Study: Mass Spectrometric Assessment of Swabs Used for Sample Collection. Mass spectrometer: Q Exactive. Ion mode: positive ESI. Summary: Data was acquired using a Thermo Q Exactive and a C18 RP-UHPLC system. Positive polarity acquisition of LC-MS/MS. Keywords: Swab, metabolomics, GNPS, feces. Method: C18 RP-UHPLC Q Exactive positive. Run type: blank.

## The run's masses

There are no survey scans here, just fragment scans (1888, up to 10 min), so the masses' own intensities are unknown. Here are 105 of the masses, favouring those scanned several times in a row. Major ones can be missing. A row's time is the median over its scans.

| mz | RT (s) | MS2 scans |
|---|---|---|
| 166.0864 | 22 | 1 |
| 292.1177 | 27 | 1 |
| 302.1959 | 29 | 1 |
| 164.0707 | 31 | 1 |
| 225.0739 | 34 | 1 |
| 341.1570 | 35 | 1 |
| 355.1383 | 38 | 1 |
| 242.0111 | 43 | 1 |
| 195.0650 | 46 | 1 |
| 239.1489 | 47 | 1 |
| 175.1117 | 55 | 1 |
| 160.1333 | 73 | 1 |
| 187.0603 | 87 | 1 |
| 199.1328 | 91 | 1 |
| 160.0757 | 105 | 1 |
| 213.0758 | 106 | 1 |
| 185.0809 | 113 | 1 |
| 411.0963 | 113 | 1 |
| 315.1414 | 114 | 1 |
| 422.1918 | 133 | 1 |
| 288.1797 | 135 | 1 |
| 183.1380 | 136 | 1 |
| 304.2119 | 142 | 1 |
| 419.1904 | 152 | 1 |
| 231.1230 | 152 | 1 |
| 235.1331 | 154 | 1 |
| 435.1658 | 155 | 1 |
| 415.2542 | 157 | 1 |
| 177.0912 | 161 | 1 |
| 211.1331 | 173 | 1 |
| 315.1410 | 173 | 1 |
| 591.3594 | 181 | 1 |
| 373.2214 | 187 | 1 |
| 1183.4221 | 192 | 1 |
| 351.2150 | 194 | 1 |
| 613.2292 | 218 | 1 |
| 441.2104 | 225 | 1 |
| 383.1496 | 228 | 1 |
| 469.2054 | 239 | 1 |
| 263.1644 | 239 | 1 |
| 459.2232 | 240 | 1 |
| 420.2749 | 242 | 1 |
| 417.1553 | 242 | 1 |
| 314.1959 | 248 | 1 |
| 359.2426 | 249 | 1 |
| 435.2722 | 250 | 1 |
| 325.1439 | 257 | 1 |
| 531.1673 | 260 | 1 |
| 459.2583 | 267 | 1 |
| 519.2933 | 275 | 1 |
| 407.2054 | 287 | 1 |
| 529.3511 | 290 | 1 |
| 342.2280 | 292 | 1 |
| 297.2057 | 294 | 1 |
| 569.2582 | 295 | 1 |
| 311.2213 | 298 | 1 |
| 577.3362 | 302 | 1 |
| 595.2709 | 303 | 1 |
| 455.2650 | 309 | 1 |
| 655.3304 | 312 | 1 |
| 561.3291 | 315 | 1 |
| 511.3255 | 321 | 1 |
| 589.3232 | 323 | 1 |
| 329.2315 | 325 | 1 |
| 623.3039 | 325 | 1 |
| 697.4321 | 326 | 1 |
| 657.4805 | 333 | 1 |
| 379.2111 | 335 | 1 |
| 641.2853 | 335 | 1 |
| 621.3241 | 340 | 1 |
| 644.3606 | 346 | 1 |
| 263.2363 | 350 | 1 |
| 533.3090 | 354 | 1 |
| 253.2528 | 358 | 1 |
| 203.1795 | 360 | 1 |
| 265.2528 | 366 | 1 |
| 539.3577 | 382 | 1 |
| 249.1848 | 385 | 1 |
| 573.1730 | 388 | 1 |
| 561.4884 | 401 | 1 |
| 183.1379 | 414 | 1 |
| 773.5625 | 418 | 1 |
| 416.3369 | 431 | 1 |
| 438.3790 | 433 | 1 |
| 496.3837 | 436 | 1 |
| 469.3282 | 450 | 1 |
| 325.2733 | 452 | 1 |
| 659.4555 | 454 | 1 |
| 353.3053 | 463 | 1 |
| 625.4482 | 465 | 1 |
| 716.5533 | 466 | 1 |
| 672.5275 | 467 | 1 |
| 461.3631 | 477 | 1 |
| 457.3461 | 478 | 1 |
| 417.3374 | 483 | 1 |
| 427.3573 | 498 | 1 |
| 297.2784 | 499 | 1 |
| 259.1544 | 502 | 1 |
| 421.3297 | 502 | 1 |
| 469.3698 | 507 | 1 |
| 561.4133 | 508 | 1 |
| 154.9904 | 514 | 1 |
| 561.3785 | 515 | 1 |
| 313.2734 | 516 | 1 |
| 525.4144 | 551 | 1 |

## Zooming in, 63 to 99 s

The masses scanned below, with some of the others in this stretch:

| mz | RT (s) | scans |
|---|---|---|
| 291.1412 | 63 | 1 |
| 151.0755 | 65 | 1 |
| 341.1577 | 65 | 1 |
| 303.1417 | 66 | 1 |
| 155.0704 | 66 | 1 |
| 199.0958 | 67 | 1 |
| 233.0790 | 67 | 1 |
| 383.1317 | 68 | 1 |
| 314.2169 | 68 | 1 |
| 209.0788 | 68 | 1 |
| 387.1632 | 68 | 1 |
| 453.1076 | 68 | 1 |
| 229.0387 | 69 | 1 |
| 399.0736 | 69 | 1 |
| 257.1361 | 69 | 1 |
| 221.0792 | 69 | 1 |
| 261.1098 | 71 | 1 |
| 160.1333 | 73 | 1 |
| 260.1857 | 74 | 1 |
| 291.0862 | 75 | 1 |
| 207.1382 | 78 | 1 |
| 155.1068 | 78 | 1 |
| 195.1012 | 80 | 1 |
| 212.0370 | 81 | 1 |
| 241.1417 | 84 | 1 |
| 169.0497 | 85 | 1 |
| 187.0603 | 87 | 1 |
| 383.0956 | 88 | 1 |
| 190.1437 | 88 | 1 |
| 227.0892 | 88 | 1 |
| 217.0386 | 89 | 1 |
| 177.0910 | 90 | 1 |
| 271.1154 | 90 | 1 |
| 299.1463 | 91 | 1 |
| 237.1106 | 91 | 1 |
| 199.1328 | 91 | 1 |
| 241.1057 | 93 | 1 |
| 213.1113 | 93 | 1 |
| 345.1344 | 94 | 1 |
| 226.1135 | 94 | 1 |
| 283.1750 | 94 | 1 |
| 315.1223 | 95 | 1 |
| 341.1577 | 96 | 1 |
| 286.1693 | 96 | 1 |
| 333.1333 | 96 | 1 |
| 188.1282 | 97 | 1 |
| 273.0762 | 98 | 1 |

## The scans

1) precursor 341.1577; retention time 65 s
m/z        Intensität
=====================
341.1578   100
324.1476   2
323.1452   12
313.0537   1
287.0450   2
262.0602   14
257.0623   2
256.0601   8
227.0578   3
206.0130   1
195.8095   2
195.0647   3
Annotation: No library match. Formula: undetermined.

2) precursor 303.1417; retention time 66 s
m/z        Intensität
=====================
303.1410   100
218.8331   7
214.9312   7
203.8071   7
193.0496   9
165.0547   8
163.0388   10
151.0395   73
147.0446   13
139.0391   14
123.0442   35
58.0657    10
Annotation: Best ion formula, uncertain: C12H24NaO7+. This ion alone may not settle the call. (p = 0.67).
Peak formulas, by exact mass: 123.0442 = C7H7O2+ | 139.0391 = C7H7O3+ | 147.0446 = C9H7O2+ | 151.0395 = C8H7O3+ | 165.0547 = C9H9O3+ | 303.1410 = precursor

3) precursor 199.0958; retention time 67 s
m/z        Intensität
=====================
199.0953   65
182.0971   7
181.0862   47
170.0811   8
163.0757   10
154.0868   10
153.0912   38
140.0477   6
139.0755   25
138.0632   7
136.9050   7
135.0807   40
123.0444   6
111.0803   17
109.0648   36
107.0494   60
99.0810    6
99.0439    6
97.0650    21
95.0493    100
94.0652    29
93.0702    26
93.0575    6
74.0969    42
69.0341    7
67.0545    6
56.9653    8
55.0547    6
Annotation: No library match. Formula: undetermined. Neutral losses: H2O to 181.0862, 2 H2O to 163.0757, CH2O2 to 153.0912, C2H4O2 to 139.0755. Small ions: 154.0868 C8H12NO2+, 123.0444 C7H7O2+, 107.0494 C7H7O+, 99.0810 C6H11O+, 97.0650 C6H9O+, 95.0493 C6H7O+, 94.0652 C6H8N+, 93.0702 C7H9+, 69.0341 C4H5O+, 67.0545 C5H7+, 55.0547 C4H7+.

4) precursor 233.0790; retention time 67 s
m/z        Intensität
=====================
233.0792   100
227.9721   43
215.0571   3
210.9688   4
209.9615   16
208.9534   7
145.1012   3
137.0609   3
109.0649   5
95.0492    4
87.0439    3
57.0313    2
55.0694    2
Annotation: Best ion formula, uncertain: C11H14NaO4+. This scan alone may not settle the call.

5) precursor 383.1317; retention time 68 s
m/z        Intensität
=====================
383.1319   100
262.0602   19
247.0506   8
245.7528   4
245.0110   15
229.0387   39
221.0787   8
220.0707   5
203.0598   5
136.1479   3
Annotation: Best ion formula, uncertain: C16H24NaO9+. This scan alone may not settle the call.

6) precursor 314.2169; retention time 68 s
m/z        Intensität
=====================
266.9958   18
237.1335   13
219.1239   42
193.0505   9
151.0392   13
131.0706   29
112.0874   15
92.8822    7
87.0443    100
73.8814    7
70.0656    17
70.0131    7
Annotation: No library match. Formula: undetermined. Small ions: 87.0443 C4H7O2+, 70.0656 C4H8N+.

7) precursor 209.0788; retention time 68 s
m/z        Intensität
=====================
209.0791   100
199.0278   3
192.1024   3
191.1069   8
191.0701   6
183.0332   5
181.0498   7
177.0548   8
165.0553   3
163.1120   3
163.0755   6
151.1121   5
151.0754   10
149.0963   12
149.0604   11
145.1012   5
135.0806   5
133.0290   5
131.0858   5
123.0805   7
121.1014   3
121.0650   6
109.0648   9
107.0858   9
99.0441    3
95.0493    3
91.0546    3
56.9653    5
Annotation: Best ion formula, uncertain: C9H14NaO4+. This scan alone may not settle the call.

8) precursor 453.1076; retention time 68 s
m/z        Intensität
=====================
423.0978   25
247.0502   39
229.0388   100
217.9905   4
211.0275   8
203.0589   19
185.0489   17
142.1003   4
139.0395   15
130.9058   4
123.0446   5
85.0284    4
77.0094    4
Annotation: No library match. Tentative formulas, best first: C18H21N4O8S+ 0.40. Neutral losses: CH2O to 423.0978. Small ions: 139.0395 C7H7O3+.

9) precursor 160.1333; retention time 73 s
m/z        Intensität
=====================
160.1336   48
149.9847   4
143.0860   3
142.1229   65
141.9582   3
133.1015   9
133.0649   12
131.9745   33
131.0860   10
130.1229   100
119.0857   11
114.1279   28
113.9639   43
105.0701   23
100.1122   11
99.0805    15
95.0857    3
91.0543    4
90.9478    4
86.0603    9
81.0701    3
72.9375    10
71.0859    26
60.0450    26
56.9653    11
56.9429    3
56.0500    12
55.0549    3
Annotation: Composition C8H18NO2+; not identified further. (p = 1.00).
Peak formulas, by exact mass: 56.0500 = C3H6N+ | 60.0450 = C2H6NO+ | 71.0859 = C5H11+ | 86.0603 = C4H8NO+ | 99.0805 = C6H11O+ | 100.1122 = C6H14N+ | 114.1279 = C7H16N+ | 130.1229 = C7H16NO+ | 142.1229 = C8H16NO+ | 160.1336 = precursor

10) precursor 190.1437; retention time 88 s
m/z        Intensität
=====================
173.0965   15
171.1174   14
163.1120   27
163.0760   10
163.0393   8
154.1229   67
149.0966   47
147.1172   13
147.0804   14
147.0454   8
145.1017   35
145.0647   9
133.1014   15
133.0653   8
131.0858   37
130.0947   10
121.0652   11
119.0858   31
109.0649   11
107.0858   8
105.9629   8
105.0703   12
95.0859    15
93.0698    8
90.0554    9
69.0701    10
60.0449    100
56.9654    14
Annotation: Composition C9H20NO3+; not identified further.

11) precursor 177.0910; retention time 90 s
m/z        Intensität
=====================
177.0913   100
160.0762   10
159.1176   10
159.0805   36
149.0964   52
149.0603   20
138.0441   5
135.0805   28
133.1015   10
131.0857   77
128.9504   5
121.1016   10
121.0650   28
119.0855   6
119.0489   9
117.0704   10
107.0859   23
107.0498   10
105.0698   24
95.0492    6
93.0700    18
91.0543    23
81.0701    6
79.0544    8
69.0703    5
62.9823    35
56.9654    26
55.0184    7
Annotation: Composition C11H13O2+; not identified further. (p = 1.00).
Peak formulas, by exact mass: 55.0184 = C3H3O+ | 69.0703 = C5H9+ | 79.0544 = C6H7+ | 81.0701 = C6H9+ | 91.0543 = C7H7+ | 93.0700 = C7H9+ | 95.0492 = C6H7O+ | 105.0698 = C8H9+ | 107.0498 = C7H7O+ | 107.0859 = C8H11+ | 117.0704 = C9H9+ | 119.0489 = C8H7O+ | 119.0855 = C9H11+ | 121.0650 = C8H9O+ | 131.0857 = C10H11+ | 149.0603 = C9H9O2+ | 149.0964 = C10H13O+ | 159.0805 = C11H11O+ | 177.0913 = precursor

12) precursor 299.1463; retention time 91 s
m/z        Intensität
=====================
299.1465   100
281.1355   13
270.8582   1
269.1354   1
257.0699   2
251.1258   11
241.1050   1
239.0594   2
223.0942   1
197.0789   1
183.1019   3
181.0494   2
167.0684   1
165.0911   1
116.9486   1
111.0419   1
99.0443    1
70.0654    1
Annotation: C13H24NaO6+; most likely C13H24O6 as [M+Na]+. No structure assigned. (p = 0.91).
Peak formulas, by exact mass: 99.0443 = C5H7O2+ | 111.0419 = C4H8NaO2+ | 165.0911 = C10H13O2+ | 167.0684 = C7H12NaO3+ | 183.1019 = C10H15O3+ | 197.0789 = C8H14NaO4+ | 223.0942 = C10H16NaO4+ | 241.1050 = C10H18NaO5+ | 251.1258 = C12H20NaO4+ | 269.1354 = C12H22NaO5+ | 281.1355 = C13H22NaO5+ | 299.1465 = precursor

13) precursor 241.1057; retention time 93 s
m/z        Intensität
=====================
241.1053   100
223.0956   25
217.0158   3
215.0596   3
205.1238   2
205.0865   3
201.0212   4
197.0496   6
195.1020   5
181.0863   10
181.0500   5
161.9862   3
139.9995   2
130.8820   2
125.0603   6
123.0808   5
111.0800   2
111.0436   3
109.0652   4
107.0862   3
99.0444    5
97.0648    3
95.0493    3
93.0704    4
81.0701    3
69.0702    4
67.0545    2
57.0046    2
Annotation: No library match. Formula: undetermined. Neutral losses: H2O to 223.0956. Small ions: 125.0603 C7H9O2+, 109.0652 C7H9O+, 107.0862 C8H11+, 99.0444 C5H7O2+, 95.0493 C6H7O+, 93.0704 C7H9+, 81.0701 C6H9+, 69.0702 C5H9+, 67.0545 C5H7+.

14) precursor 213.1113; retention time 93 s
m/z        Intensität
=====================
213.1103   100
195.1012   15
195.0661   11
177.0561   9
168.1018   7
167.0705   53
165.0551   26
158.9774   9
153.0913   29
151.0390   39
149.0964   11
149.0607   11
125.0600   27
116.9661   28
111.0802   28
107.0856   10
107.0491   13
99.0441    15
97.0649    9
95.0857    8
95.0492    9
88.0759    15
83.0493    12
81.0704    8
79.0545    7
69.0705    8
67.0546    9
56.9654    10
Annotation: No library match. Formula: undetermined. Neutral losses: H2O to 195.1012, C2H6O to 167.0705, C2H4O2 to 153.0913, CH2O2 + H2O to 149.0964. Small ions: 149.0964 C10H13O+, 125.0600 C7H9O2+, 107.0856 C8H11+, 95.0857 C7H11+, 88.0759 C4H10NO+, 83.0493 C5H7O+, 81.0704 C6H9+, 79.0545 C6H7+, 69.0705 C5H9+, 67.0546 C5H7+.

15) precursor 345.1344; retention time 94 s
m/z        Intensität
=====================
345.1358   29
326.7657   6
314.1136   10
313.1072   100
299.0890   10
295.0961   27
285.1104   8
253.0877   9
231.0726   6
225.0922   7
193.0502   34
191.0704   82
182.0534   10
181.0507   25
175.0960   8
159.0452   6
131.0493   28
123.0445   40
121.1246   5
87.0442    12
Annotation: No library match. Tentative formulas, best first: C19H21O6+ 0.46. Small ions: 123.0445 C7H7O2+, 87.0442 C4H7O2+.

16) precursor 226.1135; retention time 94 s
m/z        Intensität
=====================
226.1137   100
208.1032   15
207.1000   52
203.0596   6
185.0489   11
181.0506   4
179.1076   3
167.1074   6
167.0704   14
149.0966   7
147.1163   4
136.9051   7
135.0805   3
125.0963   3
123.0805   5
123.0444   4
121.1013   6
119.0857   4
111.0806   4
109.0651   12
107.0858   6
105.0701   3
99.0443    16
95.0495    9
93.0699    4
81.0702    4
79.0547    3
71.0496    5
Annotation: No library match. Formula: undetermined. Small ions: 149.0966 C10H13O+, 147.1163 C11H15+.

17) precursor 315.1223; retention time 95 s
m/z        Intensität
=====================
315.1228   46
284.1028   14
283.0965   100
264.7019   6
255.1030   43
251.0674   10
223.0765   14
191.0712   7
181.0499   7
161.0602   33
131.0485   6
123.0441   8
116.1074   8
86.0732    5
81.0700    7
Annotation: Best ion formula, uncertain: C18H19O5+. This ion alone may not settle the call. (p = 0.72).
Peak formulas, by exact mass: 81.0700 = C6H9+ | 123.0441 = C7H7O2+ | 131.0485 = C9H7O+ | 161.0602 = C10H9O2+ | 181.0499 = C9H9O4+ | 191.0712 = C11H11O3+ | 223.0765 = C15H11O2+ | 255.1030 = C16H15O3+ | 283.0965 = C17H15O4+ | 315.1228 = precursor

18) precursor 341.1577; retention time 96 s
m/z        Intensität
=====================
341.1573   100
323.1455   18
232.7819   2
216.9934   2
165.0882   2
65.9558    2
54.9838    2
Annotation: Best ion formula, uncertain: C15H26NaO7+. This scan alone may not settle the call. (p = 0.70).
Peak formulas, by exact mass: 165.0882 = C8H14NaO2+ | 323.1455 = C15H24NaO6+ | 341.1573 = precursor

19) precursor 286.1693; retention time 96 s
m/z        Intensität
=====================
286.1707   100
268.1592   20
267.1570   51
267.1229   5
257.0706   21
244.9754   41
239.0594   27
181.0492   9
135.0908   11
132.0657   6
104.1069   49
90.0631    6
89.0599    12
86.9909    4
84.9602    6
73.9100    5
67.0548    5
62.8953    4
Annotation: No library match. Formula: undetermined. Small ions: 104.1069 C5H14NO+, 67.0548 C5H7+.

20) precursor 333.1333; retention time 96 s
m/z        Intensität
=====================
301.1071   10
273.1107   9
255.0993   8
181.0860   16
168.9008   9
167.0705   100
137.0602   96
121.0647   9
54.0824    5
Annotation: Composition C18H21O6+; not identified further. (p = 1.00).
Peak formulas, by exact mass: 121.0647 = C8H9O+ | 137.0602 = C8H9O2+ | 167.0705 = C9H11O3+ | 181.0860 = C10H13O3+ | 301.1071 = C17H17O5+

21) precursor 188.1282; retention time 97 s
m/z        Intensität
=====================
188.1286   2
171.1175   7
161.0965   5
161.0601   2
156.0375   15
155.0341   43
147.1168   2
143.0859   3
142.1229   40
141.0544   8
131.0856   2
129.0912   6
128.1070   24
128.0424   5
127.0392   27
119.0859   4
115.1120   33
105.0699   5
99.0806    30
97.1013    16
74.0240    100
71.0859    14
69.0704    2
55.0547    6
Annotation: Tentatively 2-amino-4-oxononanoic acid, CCCCCC(=O)CC(N)C(=O)O (C9H17NO3, [M+H]+). (p = 0.68). Class: Carboxylic acids and derivatives.
Chance of each structure for C9H17NO3 [M+H]+: 2-amino-4-oxononanoic acid, CCCCCC(=O)CC(N)C(=O)O: 68% | none of these: 32%
Peak formulas, by exact mass: 55.0547 = C4H7+ | 71.0859 = C5H11+ | 74.0240 = C2H4NO2+ | 97.1013 = C7H13+ | 99.0806 = C6H11O+ | 105.0699 = C8H9+ | 115.1120 = C7H15O+ | 128.1070 = C7H14NO+ | 129.0912 = C7H13O2+ | 142.1229 = C8H16NO+ | 188.1286 = precursor

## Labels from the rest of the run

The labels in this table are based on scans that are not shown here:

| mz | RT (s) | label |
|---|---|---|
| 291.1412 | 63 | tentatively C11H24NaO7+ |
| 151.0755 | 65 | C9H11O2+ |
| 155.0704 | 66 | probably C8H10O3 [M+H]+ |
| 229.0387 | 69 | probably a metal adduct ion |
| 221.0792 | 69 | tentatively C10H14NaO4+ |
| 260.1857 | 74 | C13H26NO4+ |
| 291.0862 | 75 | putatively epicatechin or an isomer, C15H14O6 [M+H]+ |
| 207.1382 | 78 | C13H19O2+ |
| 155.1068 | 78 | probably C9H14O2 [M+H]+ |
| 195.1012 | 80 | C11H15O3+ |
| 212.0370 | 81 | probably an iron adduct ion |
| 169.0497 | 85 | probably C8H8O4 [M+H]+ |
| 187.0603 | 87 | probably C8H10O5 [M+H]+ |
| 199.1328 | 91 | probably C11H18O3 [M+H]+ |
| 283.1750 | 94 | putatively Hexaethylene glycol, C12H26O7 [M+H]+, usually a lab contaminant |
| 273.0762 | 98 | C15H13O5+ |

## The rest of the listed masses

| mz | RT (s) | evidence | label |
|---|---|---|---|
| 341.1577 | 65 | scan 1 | not assigned |
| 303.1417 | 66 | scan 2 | tentatively C12H24NaO7+ |
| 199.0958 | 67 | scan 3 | not assigned |
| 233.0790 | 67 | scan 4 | tentatively C11H14NaO4+ |
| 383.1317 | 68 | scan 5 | tentatively C16H24NaO9+ |
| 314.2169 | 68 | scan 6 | not assigned |
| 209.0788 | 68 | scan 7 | tentatively C9H14NaO4+ |
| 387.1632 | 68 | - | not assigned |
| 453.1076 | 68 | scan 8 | not assigned |
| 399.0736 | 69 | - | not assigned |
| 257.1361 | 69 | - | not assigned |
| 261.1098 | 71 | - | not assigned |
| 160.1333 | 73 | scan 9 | C8H18NO2+ |
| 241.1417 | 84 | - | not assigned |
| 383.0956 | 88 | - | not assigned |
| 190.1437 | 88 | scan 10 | probably C9H20NO3+ |
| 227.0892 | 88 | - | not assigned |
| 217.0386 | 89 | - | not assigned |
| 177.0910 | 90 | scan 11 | C11H13O2+ |
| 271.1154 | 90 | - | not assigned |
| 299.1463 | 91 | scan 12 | probably C13H24O6 [M+Na]+ |
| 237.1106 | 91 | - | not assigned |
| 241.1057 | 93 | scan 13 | not assigned |
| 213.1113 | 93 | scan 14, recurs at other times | not assigned (perhaps background, or a peak's tail) |
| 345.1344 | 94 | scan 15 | not assigned |
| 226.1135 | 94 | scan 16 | not assigned |
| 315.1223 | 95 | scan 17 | tentatively C18H19O5+ |
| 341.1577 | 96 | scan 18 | tentatively C15H26NaO7+ |
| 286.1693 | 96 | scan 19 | not assigned |
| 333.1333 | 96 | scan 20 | C18H21O6+ |
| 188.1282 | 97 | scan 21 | tentatively 2-amino-4-oxononanoic acid, C9H17NO3 [M+H]+ |